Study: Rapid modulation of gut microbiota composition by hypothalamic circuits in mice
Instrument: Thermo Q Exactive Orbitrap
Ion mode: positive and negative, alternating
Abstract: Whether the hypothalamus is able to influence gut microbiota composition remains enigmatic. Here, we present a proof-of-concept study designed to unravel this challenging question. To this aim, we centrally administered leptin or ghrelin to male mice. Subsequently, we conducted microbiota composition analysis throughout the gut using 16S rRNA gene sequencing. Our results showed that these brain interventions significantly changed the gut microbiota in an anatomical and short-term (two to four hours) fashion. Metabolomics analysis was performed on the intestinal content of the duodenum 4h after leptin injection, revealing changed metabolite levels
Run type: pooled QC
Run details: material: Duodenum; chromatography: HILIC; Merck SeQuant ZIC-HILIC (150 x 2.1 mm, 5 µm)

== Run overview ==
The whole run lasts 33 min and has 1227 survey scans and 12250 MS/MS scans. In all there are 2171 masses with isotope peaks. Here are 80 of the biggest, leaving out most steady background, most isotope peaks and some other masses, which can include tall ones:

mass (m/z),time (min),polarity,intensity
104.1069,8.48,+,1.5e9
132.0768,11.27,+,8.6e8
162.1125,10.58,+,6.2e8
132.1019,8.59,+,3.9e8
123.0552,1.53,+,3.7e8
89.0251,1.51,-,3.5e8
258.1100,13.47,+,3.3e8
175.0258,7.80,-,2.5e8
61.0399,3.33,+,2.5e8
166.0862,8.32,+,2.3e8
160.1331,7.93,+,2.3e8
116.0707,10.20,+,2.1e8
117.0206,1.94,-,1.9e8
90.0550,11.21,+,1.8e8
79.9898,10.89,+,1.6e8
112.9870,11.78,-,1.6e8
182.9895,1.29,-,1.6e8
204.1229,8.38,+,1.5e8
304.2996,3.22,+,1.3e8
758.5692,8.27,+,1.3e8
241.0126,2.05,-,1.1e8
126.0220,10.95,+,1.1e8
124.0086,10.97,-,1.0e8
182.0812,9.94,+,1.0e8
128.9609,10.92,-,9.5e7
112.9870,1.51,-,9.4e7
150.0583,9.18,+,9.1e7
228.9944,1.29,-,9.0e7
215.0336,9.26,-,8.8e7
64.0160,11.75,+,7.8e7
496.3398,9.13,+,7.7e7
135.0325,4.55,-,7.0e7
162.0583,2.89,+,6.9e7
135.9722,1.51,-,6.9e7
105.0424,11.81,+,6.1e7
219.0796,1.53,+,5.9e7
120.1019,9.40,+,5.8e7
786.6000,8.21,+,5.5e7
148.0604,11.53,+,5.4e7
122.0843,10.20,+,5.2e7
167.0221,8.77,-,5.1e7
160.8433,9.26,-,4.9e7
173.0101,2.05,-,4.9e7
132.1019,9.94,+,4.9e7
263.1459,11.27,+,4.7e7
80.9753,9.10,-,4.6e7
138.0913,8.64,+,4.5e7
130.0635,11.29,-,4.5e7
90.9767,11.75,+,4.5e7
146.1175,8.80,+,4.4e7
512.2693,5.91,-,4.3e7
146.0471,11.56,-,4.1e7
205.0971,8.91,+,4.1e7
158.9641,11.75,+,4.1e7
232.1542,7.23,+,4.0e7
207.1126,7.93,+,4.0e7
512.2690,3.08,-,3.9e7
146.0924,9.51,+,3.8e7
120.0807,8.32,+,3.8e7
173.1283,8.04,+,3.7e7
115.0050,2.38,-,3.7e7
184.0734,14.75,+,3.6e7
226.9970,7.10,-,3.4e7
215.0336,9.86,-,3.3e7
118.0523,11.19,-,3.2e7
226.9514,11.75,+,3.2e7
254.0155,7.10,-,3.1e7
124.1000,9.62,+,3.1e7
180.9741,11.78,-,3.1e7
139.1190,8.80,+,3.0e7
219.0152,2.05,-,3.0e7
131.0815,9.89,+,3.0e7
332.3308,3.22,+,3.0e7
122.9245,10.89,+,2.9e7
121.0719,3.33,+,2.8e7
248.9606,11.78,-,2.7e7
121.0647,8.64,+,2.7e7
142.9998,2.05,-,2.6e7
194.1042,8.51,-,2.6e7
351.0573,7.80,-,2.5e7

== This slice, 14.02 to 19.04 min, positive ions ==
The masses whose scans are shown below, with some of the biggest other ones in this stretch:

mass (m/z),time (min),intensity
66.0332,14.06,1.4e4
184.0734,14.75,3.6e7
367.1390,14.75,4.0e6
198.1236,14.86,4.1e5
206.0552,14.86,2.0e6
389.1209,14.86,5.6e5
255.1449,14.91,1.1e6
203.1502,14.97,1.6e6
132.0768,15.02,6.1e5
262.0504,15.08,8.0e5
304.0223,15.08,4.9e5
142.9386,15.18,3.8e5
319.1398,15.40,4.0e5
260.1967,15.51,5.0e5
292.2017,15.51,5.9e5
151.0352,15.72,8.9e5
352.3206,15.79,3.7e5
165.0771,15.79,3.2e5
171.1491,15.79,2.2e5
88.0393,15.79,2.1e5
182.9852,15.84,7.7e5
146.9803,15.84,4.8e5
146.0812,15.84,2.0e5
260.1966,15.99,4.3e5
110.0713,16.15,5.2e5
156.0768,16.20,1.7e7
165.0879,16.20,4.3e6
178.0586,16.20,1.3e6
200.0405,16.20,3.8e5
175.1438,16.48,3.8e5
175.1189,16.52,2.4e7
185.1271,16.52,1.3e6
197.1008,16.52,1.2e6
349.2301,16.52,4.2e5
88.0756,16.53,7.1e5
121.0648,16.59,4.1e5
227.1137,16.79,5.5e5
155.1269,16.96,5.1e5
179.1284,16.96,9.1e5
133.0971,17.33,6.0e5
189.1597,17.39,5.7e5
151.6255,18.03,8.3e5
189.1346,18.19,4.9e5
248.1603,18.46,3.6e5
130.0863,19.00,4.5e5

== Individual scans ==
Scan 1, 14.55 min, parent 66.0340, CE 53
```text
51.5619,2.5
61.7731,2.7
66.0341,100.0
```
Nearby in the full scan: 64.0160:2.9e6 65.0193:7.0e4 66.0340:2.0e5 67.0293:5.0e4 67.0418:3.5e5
Ion formula probably C4H4N+. This ion alone may not settle the call.

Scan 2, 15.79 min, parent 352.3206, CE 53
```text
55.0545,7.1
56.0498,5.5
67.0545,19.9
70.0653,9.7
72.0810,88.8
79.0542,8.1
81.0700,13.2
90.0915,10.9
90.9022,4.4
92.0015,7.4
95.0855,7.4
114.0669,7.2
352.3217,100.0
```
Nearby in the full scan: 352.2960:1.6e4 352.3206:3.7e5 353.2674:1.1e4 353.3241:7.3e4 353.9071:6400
Tentatively 2-(dimethylamino)ethyl (9Z,12Z)-octadeca-9,12-dienoate, CCCCCC=CCC=CCCCCCCCC(=O)OCCN(C)C or a related isomer (C22H41NO2, [M+H]+). Confidence 0.56. Likely class: Fatty Acyls.
Assigned peaks: 352.3217 = C22H42NO2+ (precursor); 95.0855 = C7H11+; 90.0915 = C4H12NO+; 81.0700 = C6H9+; 79.0542 = C6H7+; 72.0810 = C4H10N+; 70.0653 = C4H8N+; 67.0545 = C5H7+; 56.0498 = C3H6N+; 55.0545 = C4H7+

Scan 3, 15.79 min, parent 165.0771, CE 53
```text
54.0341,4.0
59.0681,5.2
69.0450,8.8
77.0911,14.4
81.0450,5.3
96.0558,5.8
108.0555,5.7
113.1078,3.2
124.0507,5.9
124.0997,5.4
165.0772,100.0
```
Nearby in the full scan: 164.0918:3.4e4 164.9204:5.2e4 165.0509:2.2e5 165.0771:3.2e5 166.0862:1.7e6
Ion formula probably C7H9N4O+. Confidence 0.84.
Assigned peaks: 165.0772 = C7H9N4O+ (precursor); 124.0507 = C5H6N3O+ (loss of C2H3N); 108.0555 = C5H6N3+ (loss of C2H3NO); 96.0558 = C4H6N3+ (loss of C3H3NO); 81.0450 = C4H5N2+ (loss of C3H4N2O); 69.0450 = C3H5N2+ (loss of C4H4N2O); 54.0341 = C3H4N+

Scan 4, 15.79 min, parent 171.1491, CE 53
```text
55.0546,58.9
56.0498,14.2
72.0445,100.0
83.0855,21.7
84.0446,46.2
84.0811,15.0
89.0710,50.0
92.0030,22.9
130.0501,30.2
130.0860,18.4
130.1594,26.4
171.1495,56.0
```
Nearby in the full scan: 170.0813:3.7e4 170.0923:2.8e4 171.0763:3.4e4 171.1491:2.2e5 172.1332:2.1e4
[M+H]+ of C9H18N2O; best candidate, uncertain: 3-Cyclohexyl-1,1-dimethylurea, CN(C)C(=O)NC1CCCCC1. Confidence 0.61.
Structure candidates for C9H18N2O [M+H]+, most likely first: 3-Cyclohexyl-1,1-dimethylurea, CN(C)C(=O)NC1CCCCC1, p=61%; N,N,4,4,6-pentamethyl-5,6-dihydro-1,3-oxazin-2-amine, CC1CC(C)(C)N=C(N(C)C)O1, p=10%; other, p=29%
Assigned peaks: 171.1495 = C9H19N2O+ (precursor); 89.0710 = C3H9N2O+ (loss of C6H10); 84.0811 = C5H10N+ (loss of C4H9NO); 84.0446 = C4H6NO+ (loss of C5H13N); 83.0855 = C6H11+ (loss of C3H8N2O); 72.0445 = C3H6NO+ (loss of C6H13N); 56.0498 = C3H6N+; 55.0546 = C4H7+

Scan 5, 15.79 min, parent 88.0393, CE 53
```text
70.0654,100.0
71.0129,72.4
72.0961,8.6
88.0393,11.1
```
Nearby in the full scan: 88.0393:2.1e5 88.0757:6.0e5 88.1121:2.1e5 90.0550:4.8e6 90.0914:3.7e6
Ion formula C3H6NO2+; adduct and structure open. The spectrum may be mixed.

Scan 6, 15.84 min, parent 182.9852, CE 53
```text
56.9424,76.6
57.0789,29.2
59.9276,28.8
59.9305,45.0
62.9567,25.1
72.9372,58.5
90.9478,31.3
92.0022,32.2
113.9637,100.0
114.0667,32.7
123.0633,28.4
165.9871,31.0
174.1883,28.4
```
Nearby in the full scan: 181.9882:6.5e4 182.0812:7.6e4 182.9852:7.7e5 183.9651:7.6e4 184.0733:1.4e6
Likely inorganic or metal-containing ion. Confidence 0.65.

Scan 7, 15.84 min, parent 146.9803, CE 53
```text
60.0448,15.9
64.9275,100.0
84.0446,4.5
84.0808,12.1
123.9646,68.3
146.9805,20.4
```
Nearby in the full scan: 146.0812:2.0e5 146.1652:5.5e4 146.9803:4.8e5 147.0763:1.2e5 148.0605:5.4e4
Likely inorganic or metal-containing ion. Confidence 0.80.

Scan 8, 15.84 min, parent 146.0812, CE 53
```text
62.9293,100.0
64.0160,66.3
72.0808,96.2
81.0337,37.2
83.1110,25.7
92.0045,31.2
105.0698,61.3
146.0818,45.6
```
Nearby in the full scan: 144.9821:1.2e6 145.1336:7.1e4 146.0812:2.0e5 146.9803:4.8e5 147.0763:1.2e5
Ion formula probably C6H12NO3+. The spectrum may be mixed.

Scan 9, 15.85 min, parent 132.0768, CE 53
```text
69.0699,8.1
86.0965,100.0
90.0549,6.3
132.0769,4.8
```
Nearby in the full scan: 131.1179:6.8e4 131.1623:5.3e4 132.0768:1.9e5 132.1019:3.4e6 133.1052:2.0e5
Ion formula C4H10N3O2+; adduct and structure open. Some main peaks are unassigned, so the spectrum may be mixed. The spectrum may be mixed.

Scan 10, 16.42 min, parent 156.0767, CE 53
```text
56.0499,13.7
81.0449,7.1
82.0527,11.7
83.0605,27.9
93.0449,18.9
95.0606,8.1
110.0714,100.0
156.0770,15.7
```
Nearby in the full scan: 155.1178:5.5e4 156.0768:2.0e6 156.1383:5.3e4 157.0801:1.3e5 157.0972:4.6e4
Neutral formula C6H9N3O2 ([M+H]+); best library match histidine, SMILES NC(Cc1c[nH]cn1)C(=O)O.
Assigned peaks: 156.0770 = C6H10N3O2+ (precursor); 110.0714 = C5H8N3+ histidine immonium; 95.0606 = C5H7N2+ (loss of CH3NO2); 93.0449 = C5H5N2+ (loss of CH5NO2); 83.0605 = C4H7N2+ (piece *Cc1c[nH]cn1); 81.0449 = C4H5N2+ (piece *Cc1c[nH]cn1); 56.0499 = C3H6N+

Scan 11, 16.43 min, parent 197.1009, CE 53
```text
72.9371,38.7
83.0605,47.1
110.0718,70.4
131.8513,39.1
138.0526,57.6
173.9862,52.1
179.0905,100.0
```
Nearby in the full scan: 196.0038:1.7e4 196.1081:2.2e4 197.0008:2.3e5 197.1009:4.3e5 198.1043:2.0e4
C6H14N4NaO2+; most likely C6H14N4O2 as [M+Na]+. No structure assigned. Confidence 0.93. Likely class: Carboxylic acids and derivatives.
Structure candidates for C6H14N4O2 [M+Na]+, most likely first: Arginine, NC(N)=NCCCC(N)C(=O)O, p=25%; other, p=75%
Assigned peaks: 179.0905 = C6H12N4NaO+ (loss of H2O); 138.0526 = C5H9NNaO2+ (loss of CH5N3); 110.0718 = C5H8N3+; 83.0605 = C4H7N2+

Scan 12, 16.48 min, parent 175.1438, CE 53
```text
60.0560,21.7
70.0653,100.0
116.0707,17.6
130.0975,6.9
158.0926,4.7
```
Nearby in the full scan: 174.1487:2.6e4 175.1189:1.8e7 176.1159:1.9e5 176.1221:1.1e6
Ion formula C8H19N2O2+; adduct and structure open. Confidence 1.00.
Assigned peaks: 116.0707 = C5H10NO2+ (loss of C3H9N); 70.0653 = C4H8N+

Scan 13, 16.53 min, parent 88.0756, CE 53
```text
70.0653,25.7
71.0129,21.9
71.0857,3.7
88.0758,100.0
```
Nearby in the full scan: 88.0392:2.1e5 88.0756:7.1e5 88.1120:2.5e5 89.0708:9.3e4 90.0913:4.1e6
C4H10NO+; most likely C4H9NO as [M+H]+. No structure assigned. Confidence 0.96.
Structure candidates for C4H9NO [M+H]+, most likely first: 2-(1-Aziridinyl)ethanol, OCCN1CC1, p=17%; pyrrolidin-3-ol, OC1CCNC1, p=6%; 3-aminobutan-2-one, CC(=O)C(C)N, p=5%; other, p=72%
Assigned peaks: 88.0758 = C4H10NO+ (precursor); 70.0653 = C4H8N+ (loss of H2O)

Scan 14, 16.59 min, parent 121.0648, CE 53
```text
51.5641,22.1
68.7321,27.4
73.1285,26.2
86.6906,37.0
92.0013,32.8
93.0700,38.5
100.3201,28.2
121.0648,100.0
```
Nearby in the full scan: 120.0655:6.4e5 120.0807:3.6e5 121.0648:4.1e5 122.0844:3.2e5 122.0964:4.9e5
Ion formula C8H9O+; adduct and structure open. This scan alone may not settle the call. Some main peaks are unassigned, so the spectrum may be mixed.

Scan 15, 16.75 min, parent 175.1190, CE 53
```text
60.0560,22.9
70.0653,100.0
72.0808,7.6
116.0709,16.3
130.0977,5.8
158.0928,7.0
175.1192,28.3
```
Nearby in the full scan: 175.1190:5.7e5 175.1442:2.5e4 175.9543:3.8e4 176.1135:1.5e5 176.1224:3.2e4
This mass peaks at the same time as that of scan 11, and the two masses fit one molecule, C6H14N4O2, as [M+Na]+ there and [M+H]+ here. [M+H]+, C6H14N4O2, N=C(N)NCCCC(N)C(=O)O, Arginine [level 2].
Assigned peaks: 175.1192 = C6H15N4O2+ (precursor); 158.0928 = C6H12N3O2+ (loss of NH3); 130.0977 = C5H12N3O+ (loss of CH3NO); 116.0709 = C5H10NO2+ (piece *CCCC(N)C(=O)O); 72.0808 = C4H10N+; 70.0653 = C4H8N+

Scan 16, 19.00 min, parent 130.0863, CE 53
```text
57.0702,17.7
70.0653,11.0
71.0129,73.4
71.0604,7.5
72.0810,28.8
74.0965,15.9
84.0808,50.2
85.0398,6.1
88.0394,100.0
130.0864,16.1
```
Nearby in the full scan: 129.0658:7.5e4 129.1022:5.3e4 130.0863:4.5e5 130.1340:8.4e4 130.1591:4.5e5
C6H12NO2+; most likely C6H11NO2 as [M+H]+. No structure assigned. Confidence 0.87. The spectrum may be mixed.
Assigned peaks: 130.0864 = C6H12NO2+ (precursor); 88.0394 = C3H6NO2+ (loss of C3H6); 84.0808 = C5H10N+ (loss of CH2O2); 74.0965 = C4H12N+ (loss of C2O2); 72.0810 = C4H10N+ (loss of C2H2O2); 71.0129 = C3H3O2+ (loss of C3H9N); 70.0653 = C4H8N+ (loss of C2H4O2); 57.0702 = C4H9+ (loss of C2H3NO2)

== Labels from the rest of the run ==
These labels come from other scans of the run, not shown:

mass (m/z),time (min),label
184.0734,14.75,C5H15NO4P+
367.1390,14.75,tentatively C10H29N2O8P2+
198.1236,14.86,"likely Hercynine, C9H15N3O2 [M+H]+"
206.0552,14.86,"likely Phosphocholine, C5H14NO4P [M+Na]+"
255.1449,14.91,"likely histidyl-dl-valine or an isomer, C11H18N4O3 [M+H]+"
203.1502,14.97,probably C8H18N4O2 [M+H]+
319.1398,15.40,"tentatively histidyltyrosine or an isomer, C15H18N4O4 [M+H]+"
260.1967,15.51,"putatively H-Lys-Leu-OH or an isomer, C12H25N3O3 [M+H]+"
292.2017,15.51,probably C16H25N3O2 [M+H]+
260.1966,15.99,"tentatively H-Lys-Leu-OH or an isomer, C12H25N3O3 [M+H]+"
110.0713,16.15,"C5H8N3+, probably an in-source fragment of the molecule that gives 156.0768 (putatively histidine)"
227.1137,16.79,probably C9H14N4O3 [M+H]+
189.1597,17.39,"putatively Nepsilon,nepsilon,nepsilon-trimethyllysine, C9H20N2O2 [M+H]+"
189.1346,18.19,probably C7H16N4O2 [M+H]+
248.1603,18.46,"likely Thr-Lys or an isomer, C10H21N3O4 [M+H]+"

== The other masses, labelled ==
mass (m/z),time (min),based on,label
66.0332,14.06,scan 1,tentatively C4H4N+
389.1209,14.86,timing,probably [2M+Na]+ of the molecule that gives 206.0552 (likely Phosphocholine)
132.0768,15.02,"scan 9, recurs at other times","probably C4H10N3O2+ (the spectrum may be mixed) (perhaps background, or a peak's tail)"
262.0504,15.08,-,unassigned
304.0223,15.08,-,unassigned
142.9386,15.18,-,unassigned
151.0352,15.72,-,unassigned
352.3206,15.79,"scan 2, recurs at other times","tentatively 2-(dimethylamino)ethyl (9Z,12Z)-octadeca-9,12-dienoate or an isomer, C22H41NO2 [M+H]+ (perhaps background, or a peak's tail)"
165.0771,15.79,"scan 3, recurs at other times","tentatively C7H9N4O+ (perhaps background, or a peak's tail)"
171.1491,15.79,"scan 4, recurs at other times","tentatively 3-Cyclohexyl-1,1-dimethylurea, C9H18N2O [M+H]+ (perhaps background, or a peak's tail)"
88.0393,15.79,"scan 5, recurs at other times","probably C3H6NO2+ (the spectrum may be mixed) (perhaps background, or a peak's tail)"
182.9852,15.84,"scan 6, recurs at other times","probably an inorganic or metal-containing ion (perhaps background, or a peak's tail)"
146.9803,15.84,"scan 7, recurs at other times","probably an inorganic or metal-containing ion (perhaps background, or a peak's tail)"
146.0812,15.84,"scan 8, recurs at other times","tentatively C6H12NO3+ (the spectrum may be mixed) (perhaps background, or a peak's tail)"
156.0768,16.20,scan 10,"putatively histidine, C6H9N3O2 [M+H]+"
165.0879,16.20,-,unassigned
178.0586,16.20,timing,probably [M+Na]+ of the molecule that gives 156.0768 (putatively histidine)
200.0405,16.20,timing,probably [M+2Na-H]+ of the molecule that gives 156.0768 (putatively histidine)
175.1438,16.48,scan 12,C8H19N2O2+
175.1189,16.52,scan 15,"putatively Arginine, C6H14N4O2 [M+H]+"
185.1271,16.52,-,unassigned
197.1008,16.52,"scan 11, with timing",probably [M+Na]+ of the molecule that gives 175.1189 (putatively Arginine)
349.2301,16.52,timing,probably [2M+H]+ of the molecule that gives 175.1189 (putatively Arginine)
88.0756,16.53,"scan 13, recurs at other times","probably C4H9NO [M+H]+ (perhaps background, or a peak's tail)"
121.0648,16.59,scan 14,probably C8H9O+ (the spectrum may be mixed)
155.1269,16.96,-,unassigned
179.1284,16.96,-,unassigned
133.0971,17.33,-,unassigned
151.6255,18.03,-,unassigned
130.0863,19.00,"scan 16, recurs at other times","probably C6H11NO2 [M+H]+ (the spectrum may be mixed) (perhaps background, or a peak's tail)"

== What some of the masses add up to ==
- At 14.86 min, 2 masses probably come from one molecule, likely Phosphocholine (C5H14NO4P): 206.0552 [M+Na]+ and 389.1209 [2M+Na]+.
- At 16.20 min, 4 masses probably come from one molecule, putatively histidine (C6H9N3O2): 156.0768 [M+H]+, 178.0586 [M+Na]+, 200.0405 [M+2Na-H]+ and 110.0713 fragment.
- At 16.52 min, 3 masses probably come from one molecule, putatively Arginine (C6H14N4O2): 175.1189 [M+H]+, 197.1008 [M+Na]+ and 349.2301 [2M+H]+.